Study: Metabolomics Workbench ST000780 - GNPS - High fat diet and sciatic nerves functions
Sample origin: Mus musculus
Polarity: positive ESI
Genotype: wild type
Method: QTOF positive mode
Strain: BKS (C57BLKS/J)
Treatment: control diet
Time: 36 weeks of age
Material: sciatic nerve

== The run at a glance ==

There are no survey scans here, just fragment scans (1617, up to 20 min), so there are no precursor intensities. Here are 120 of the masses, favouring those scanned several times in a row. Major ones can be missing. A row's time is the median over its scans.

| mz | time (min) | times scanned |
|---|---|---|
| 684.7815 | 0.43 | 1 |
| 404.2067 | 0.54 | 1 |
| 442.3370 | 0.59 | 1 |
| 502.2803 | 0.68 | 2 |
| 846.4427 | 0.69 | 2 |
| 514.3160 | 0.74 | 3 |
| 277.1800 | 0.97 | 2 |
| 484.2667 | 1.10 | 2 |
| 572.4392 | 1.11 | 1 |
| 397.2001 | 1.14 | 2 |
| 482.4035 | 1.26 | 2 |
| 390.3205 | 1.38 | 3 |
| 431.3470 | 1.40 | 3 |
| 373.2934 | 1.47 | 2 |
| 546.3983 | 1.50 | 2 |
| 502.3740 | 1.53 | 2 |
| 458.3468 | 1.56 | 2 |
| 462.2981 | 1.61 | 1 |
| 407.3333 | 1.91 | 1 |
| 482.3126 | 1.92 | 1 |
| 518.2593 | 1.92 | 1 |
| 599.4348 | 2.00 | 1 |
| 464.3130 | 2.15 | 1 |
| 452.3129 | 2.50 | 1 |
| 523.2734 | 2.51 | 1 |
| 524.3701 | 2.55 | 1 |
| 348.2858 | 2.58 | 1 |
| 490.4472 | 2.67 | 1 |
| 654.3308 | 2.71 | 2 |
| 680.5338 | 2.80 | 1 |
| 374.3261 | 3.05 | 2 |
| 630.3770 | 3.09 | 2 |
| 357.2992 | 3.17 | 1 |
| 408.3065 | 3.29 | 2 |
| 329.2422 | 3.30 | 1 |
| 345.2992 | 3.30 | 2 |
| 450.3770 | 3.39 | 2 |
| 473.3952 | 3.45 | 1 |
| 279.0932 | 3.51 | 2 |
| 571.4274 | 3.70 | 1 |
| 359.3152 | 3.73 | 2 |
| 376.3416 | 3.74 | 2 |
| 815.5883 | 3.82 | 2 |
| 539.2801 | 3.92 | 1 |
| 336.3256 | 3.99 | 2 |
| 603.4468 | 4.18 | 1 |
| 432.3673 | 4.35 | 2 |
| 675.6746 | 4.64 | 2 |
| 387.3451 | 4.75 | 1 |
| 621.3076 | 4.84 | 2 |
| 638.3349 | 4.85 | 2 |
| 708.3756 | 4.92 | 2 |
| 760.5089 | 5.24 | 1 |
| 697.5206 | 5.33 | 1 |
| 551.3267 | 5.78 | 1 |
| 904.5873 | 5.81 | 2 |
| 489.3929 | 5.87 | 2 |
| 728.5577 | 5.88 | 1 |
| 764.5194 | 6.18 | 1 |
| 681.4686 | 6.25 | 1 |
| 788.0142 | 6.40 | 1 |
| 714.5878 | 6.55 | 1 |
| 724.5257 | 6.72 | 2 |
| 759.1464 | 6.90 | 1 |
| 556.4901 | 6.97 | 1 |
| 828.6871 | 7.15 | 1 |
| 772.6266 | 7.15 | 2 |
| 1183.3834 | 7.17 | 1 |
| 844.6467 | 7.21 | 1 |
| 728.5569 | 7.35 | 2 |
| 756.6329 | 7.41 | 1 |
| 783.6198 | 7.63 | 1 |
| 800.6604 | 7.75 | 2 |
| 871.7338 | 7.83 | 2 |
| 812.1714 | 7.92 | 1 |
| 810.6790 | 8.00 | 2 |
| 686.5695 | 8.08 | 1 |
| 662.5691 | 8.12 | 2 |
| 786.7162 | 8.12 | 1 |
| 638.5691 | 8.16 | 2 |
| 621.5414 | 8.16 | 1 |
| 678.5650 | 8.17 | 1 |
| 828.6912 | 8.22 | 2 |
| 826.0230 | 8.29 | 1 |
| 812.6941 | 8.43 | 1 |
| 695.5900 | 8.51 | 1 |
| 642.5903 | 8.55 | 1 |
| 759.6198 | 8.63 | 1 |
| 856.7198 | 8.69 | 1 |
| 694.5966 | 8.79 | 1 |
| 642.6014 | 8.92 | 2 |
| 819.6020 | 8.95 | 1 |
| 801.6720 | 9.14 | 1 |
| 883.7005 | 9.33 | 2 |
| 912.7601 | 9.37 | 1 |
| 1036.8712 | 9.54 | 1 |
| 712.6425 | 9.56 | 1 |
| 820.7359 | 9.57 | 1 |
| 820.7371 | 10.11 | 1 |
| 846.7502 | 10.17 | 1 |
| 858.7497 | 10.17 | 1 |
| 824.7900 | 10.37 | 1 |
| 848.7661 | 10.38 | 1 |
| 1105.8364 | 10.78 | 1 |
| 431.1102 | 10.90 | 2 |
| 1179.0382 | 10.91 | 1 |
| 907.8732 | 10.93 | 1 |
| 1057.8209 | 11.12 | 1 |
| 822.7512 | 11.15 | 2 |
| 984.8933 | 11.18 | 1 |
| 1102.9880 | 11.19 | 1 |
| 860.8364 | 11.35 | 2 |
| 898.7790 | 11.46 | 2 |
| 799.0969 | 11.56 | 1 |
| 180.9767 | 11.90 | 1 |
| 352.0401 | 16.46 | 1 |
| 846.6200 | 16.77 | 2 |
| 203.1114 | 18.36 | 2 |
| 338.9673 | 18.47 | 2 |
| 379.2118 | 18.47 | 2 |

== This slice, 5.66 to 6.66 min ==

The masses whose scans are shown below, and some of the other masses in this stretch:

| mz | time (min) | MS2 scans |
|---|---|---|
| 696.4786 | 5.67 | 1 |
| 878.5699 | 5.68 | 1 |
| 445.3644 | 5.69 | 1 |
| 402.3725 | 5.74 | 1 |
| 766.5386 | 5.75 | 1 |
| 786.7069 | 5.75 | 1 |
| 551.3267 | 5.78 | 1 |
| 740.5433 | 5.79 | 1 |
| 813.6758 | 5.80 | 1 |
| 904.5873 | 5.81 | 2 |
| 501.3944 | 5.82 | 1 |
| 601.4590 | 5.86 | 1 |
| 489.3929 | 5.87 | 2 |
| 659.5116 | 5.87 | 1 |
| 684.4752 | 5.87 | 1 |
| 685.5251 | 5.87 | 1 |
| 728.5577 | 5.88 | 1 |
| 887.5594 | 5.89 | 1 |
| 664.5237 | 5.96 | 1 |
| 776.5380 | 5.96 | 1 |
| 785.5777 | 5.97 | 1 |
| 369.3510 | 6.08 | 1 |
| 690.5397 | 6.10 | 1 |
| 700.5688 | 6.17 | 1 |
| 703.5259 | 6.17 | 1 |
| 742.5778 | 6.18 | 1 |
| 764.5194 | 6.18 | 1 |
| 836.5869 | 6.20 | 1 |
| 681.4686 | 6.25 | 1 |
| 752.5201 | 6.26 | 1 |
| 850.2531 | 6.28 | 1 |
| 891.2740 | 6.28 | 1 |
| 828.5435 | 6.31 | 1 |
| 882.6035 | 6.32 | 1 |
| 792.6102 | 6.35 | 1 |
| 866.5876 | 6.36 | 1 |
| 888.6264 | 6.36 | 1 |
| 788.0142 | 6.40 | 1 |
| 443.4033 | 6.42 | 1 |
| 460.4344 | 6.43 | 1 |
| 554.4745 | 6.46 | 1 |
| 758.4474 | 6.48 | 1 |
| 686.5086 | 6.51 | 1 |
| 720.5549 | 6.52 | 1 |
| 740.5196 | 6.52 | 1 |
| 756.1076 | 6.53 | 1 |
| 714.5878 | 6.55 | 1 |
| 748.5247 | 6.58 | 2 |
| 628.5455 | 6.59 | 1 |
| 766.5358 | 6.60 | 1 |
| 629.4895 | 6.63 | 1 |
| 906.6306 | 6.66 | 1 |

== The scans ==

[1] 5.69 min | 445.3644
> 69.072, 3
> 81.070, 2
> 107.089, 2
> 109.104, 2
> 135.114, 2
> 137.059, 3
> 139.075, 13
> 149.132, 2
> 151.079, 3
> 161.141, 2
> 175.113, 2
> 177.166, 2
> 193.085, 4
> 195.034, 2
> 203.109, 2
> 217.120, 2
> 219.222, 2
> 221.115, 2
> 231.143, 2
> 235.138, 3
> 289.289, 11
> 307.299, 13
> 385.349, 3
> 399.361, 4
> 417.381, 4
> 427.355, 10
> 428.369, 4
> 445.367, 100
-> Ion formula C29H49O3+; adduct and structure open. Estimated probability 0.98.
Chance of each structure for C29H48O3 [M+H]+:
- CC(=CCC1=C(C)C(=O)C2(C)OC2(C)C1=O)CCCC(C)CCCC(C)CCCC(C)C (7%)
- Cc1c(C)c2c(c(C=O)c1O)CCC(C)(CCCC(C)CCCC(C)CCCC(C)C)O2 (4%)
- other (89%)
Peak formulas, by exact mass:
- 445.367 = C29H49O3+ (precursor)
- 427.355 = C29H47O2+
- 399.361 = C28H47O+
- 385.349 = C27H45O+
- 307.299 = C21H39O+
- 289.289 = C21H37+
- 175.113 = C12H15O+
- 149.132 = C11H17+
- 139.075 = C8H11O2+
- 137.059 = C8H9O2+
- 81.070 = C6H9+

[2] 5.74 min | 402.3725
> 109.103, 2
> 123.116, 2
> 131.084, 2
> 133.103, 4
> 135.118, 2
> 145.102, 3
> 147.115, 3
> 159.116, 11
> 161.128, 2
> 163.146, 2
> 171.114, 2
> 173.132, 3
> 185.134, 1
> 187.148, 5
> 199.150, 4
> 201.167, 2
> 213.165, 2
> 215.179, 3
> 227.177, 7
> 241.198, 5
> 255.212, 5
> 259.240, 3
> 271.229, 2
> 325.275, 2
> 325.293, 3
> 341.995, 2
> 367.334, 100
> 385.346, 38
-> Ion formula C27H48NO+; adduct and structure open. Estimated probability 1.00.
Peak formulas, by exact mass:
- 385.346 = C27H45O+
- 367.334 = C27H43+
- 199.150 = C15H19+
- 187.148 = C14H19+
- 133.103 = C10H13+

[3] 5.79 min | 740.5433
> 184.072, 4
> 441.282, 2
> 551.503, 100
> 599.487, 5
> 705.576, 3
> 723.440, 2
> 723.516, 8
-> phosphatidylglycerol (or its isomer BMP); PG 32:0; C38H75O10P; [M+NH4]+.
Peak formulas, by exact mass:
- 723.516 = C38H76O10P+
- 599.487 = C35H67O7+
- 551.503 = C35H67O4+

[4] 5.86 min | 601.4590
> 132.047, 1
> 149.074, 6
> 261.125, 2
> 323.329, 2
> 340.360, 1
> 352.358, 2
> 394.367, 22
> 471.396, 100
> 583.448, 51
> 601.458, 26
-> Likely formula C33H64N2O5S ([M+H]+, ion C33H65N2O5S+). Estimated probability 0.99. Class: Fatty Acyls.
Chance of each structure for C33H64N2O5S [M+H]+:
- CCCCCCCCCCCCCCCCCCCCCC(=O)SCCNC(=O)CCNC(=O)C(O)C(C)(C)CO (in silico) (19%)
- other (81%)
Peak formulas, by exact mass:
- 601.458 = C33H65N2O5S+ (precursor)
- 583.448 = C33H63N2O4S+
- 394.367 = C25H48NO2+
- 149.074 = C5H13N2OS+

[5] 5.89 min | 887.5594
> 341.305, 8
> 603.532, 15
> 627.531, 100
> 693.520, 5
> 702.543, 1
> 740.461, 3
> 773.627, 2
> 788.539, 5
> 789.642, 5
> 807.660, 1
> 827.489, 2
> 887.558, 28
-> A weak lead: PI 38:4, C47H83O13P, [M+H]+. Estimated probability 0.64.
Peak formulas, by exact mass:
- 887.558 = C47H84O13P+ (precursor)
- 341.305 = C21H41O3+

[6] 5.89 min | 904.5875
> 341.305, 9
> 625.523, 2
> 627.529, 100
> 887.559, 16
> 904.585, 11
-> Elutes with scan 5, and together they fit one molecule, C47H83O13P, as [M+H]+ there and [M+NH4]+ here. So this ion is probably C47H87NO13P+.
Peak formulas, by exact mass:
- 904.585 = C47H87NO13P+ (precursor)
- 887.559 = C47H84O13P+
- 341.305 = C21H41O3+

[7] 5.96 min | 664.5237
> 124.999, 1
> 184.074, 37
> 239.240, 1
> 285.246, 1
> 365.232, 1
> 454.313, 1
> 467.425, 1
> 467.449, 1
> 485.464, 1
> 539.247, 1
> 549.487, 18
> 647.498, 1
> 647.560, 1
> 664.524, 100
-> Level 3: PC O-28:0 | C36H74NO7P | [M+H]+. Only the total of carbons and double bonds is known.
Peak formulas, by exact mass:
- 664.524 = C36H75NO7P+ (precursor)
- 549.487 = C35H65O4+
- 184.074 = C5H15NO4P+

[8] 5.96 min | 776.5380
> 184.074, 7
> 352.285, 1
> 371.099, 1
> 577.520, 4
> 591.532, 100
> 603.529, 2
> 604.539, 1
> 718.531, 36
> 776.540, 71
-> Lipid: PS 35:1 (C41H78NO10P, [M+H]+). Only the total of carbons and double bonds is known.
Peak formulas, by exact mass:
- 776.540 = C41H79NO10P+ (precursor)
- 591.532 = C38H71O4+

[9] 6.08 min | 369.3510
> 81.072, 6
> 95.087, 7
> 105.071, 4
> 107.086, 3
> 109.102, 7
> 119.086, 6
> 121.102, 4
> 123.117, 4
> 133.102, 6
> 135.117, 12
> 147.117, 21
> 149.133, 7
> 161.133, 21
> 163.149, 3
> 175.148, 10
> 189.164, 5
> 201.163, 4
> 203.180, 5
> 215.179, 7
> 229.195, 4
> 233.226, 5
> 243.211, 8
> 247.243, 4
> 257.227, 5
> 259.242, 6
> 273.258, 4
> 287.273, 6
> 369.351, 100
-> Ion formula C27H45+; adduct and structure open. Estimated probability 1.00.
Peak formulas, by exact mass:
- 369.351 = C27H45+ (precursor)
- 287.273 = C21H35+
- 273.258 = C20H33+
- 259.242 = C19H31+
- 257.227 = C19H29+
- 247.243 = C18H31+
- 243.211 = C18H27+
- 233.226 = C17H29+
- 229.195 = C17H25+
- 215.179 = C16H23+
- 203.180 = C15H23+
- 201.163 = C15H21+
- 189.164 = C14H21+
- 175.148 = C13H19+
- 163.149 = C12H19+
- 161.133 = C12H17+
- 149.133 = C11H17+
- 147.117 = C11H15+
- 135.117 = C10H15+
- 133.102 = C10H13+
- 123.117 = C9H15+
- 121.102 = C9H13+
- 119.086 = C9H11+
- 109.102 = C8H13+
- 107.086 = C8H11+
- 105.071 = C8H9+
- 95.087 = C7H11+

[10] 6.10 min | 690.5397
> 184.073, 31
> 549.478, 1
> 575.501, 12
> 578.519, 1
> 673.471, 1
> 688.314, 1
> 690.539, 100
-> Lipid: PC O-30:1 (C38H76NO7P, [M+H]+).
Peak formulas, by exact mass:
- 690.539 = C38H77NO7P+ (precursor)
- 184.073 = C5H15NO4P+

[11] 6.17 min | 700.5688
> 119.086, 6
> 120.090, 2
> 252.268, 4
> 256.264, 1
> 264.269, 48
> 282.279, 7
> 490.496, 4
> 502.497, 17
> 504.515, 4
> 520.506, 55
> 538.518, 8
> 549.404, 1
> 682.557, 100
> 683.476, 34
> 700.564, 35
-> The fragments point to hexosylceramide: HexCer 18:1;O2/16:0, C40H77NO8, [M+H]+.
Peak formulas, by exact mass:
- 538.518 = C34H68NO3+
- 520.506 = C34H66NO2+
- 502.497 = C34H64NO+
- 282.279 = C18H36NO+
- 264.269 = C18H34N+
- 252.268 = C17H34N+
- 119.086 = C9H11+

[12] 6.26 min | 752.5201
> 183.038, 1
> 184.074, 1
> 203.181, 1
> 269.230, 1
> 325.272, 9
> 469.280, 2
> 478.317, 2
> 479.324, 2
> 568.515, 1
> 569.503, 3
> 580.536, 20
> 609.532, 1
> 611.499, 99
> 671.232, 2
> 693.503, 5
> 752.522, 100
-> Fragments are those of a phosphatidylethanolamine. Mass fits PE 37:5, C42H74NO8P, as [M+H]+.
Peak formulas, by exact mass:
- 752.522 = C42H75NO8P+ (precursor)
- 325.272 = C20H37O3+

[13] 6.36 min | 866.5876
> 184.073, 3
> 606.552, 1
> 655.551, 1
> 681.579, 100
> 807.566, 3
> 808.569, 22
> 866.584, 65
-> PS 42:5, C48H84NO10P, [M+H]+; phosphatidylserine by its class-specific fragments.
Peak formulas, by exact mass:
- 866.584 = C48H85NO10P+ (precursor)
- 808.569 = C46H81O9P+•

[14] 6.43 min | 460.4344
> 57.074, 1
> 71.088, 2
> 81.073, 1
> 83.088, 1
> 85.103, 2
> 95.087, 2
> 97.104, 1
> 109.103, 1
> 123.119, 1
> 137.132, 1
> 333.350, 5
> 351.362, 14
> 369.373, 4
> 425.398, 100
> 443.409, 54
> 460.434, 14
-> Likely formula C27H54O4 ([M+NH4]+, ion C27H58NO4+). Estimated probability 0.78.
Peak formulas, by exact mass:
- 460.434 = C27H58NO4+ (precursor)
- 443.409 = C27H55O4+
- 425.398 = C27H53O3+
- 351.362 = C24H47O+
- 333.350 = C24H45+

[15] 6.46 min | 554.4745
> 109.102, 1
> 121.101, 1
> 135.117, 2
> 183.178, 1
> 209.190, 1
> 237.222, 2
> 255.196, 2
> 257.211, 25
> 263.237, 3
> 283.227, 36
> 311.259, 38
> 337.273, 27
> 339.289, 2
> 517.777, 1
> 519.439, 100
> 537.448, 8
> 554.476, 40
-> diacylglycerol; DG 30:2; C33H60O5; [M+NH4]+.
Peak formulas, by exact mass:
- 554.476 = C33H64NO5+ (precursor)
- 519.439 = C33H59O4+
- 337.273 = C21H37O3+
- 311.259 = C19H35O3+
- 283.227 = C17H31O3+
- 257.211 = C15H29O3+

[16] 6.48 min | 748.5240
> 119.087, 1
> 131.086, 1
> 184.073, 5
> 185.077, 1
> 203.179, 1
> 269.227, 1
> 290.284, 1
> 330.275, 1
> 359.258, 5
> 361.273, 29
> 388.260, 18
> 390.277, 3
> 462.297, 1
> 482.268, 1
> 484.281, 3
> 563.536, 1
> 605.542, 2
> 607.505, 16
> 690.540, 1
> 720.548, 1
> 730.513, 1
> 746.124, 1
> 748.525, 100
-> Ion formula C43H75NO7P+; adduct and structure open. Estimated probability 1.00.
Peak formulas, by exact mass:
- 748.525 = C43H75NO7P+ (precursor)
- 730.513 = C43H73NO6P+
- 484.281 = C25H43NO6P+
- 388.260 = C20H39NO4P+
- 361.273 = C23H37O3+
- 359.258 = C23H35O3+
- 184.073 = C5H15NO4P+

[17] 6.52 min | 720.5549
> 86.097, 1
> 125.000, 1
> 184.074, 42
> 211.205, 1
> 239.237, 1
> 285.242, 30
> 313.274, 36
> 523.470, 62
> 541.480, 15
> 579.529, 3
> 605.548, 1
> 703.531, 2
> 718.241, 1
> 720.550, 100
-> Lipid: PC 31:0 (C39H78NO8P, [M+H]+).
Peak formulas, by exact mass:
- 720.550 = C39H79NO8P+ (precursor)
- 541.480 = C33H65O5+
- 523.470 = C33H63O4+
- 313.274 = C19H37O3+
- 285.242 = C17H33O3+
- 184.074 = C5H15NO4P+

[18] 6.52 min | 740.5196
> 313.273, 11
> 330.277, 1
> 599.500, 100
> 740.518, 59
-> Ion formula C41H75NO8P+; adduct and structure open. Estimated probability 1.00.
Peak formulas, by exact mass:
- 740.518 = C41H75NO8P+ (precursor)
- 313.273 = C19H37O3+

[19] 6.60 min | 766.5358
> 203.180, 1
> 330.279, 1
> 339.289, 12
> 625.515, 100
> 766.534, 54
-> Ion formula C43H77NO8P+; adduct and structure open. Estimated probability 1.00.
Peak formulas, by exact mass:
- 766.534 = C43H77NO8P+ (precursor)
- 339.289 = C21H39O3+

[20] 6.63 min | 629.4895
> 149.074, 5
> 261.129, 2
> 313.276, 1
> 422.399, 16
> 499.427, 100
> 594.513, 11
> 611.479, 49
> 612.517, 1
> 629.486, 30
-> Likely formula C35H68N2O5S ([M+H]+, ion C35H69N2O5S+). Estimated probability 0.98.
Chance of each structure for C35H68N2O5S [M+H]+:
- CCCCCCCCCCCCCCCCCCCCCCCC(=O)SCCNC(=O)CCNC(=O)C(O)C(C)(C)CO (in silico) (11%)
- other (89%)
Peak formulas, by exact mass:
- 629.486 = C35H69N2O5S+ (precursor)
- 611.479 = C35H67N2O4S+
- 422.399 = C27H52NO2+
- 149.074 = C5H13N2OS+

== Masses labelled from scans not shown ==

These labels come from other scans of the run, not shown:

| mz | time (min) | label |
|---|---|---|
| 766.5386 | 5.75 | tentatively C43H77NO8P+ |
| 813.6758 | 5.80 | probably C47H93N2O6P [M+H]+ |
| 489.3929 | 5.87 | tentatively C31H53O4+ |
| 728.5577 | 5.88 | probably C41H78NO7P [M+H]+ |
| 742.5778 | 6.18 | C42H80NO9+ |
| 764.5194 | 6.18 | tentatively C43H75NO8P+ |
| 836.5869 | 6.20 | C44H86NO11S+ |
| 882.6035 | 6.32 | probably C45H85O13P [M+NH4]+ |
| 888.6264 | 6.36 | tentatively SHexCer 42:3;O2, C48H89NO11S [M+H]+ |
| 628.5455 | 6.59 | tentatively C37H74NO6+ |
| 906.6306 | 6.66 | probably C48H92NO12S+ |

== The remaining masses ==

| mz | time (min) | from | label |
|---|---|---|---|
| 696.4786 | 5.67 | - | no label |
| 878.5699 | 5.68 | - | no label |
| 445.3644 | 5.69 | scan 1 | C29H49O3+ |
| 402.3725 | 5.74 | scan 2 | C27H48NO+ |
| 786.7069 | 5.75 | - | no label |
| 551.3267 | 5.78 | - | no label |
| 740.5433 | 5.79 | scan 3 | PG 32:0 or its isomer BMP, C38H75O10P [M+NH4]+ |
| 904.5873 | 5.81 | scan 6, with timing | probably [M+NH4]+ of the molecule that gives 887.5594 (tentatively PI 38:4) |
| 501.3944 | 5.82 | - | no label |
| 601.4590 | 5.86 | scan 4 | probably C33H64N2O5S [M+H]+ |
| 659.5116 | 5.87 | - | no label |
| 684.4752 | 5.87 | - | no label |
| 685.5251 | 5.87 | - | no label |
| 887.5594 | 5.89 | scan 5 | tentatively PI 38:4, C47H83O13P [M+H]+ |
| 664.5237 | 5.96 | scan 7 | PC O-28:0, C36H74NO7P [M+H]+ |
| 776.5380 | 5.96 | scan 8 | PS 35:1, C41H78NO10P [M+H]+ |
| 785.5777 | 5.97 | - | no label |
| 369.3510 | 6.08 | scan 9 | C27H45+ |
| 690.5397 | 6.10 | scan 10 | PC O-30:1, C38H76NO7P [M+H]+ |
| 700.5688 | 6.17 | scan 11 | HexCer 18:1;O2/16:0, C40H77NO8 [M+H]+ |
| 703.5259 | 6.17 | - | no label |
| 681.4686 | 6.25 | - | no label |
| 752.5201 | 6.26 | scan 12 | PE 37:5, C42H74NO8P [M+H]+ |
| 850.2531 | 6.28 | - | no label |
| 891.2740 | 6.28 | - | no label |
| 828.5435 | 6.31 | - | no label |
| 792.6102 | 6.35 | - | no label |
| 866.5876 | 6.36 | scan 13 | PS 42:5, C48H84NO10P [M+H]+ |
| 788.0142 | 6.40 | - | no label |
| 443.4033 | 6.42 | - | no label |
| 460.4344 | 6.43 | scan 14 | probably C27H54O4 [M+NH4]+ |
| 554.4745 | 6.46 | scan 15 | DG 30:2, C33H60O5 [M+NH4]+ |
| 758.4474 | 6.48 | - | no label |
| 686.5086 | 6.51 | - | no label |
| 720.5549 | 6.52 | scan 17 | PC 31:0, C39H78NO8P [M+H]+ |
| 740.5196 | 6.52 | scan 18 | C41H75NO8P+ |
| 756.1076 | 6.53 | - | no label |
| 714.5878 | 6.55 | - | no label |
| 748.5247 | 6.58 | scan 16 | C43H75NO7P+ |
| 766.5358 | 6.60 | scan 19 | C43H77NO8P+ |
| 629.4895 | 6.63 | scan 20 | probably C35H68N2O5S [M+H]+ |

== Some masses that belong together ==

- At 5.89 min, 2 masses probably come from one molecule, tentatively PI 38:4 (C47H83O13P): 887.5594 [M+H]+ and 904.5873 [M+NH4]+.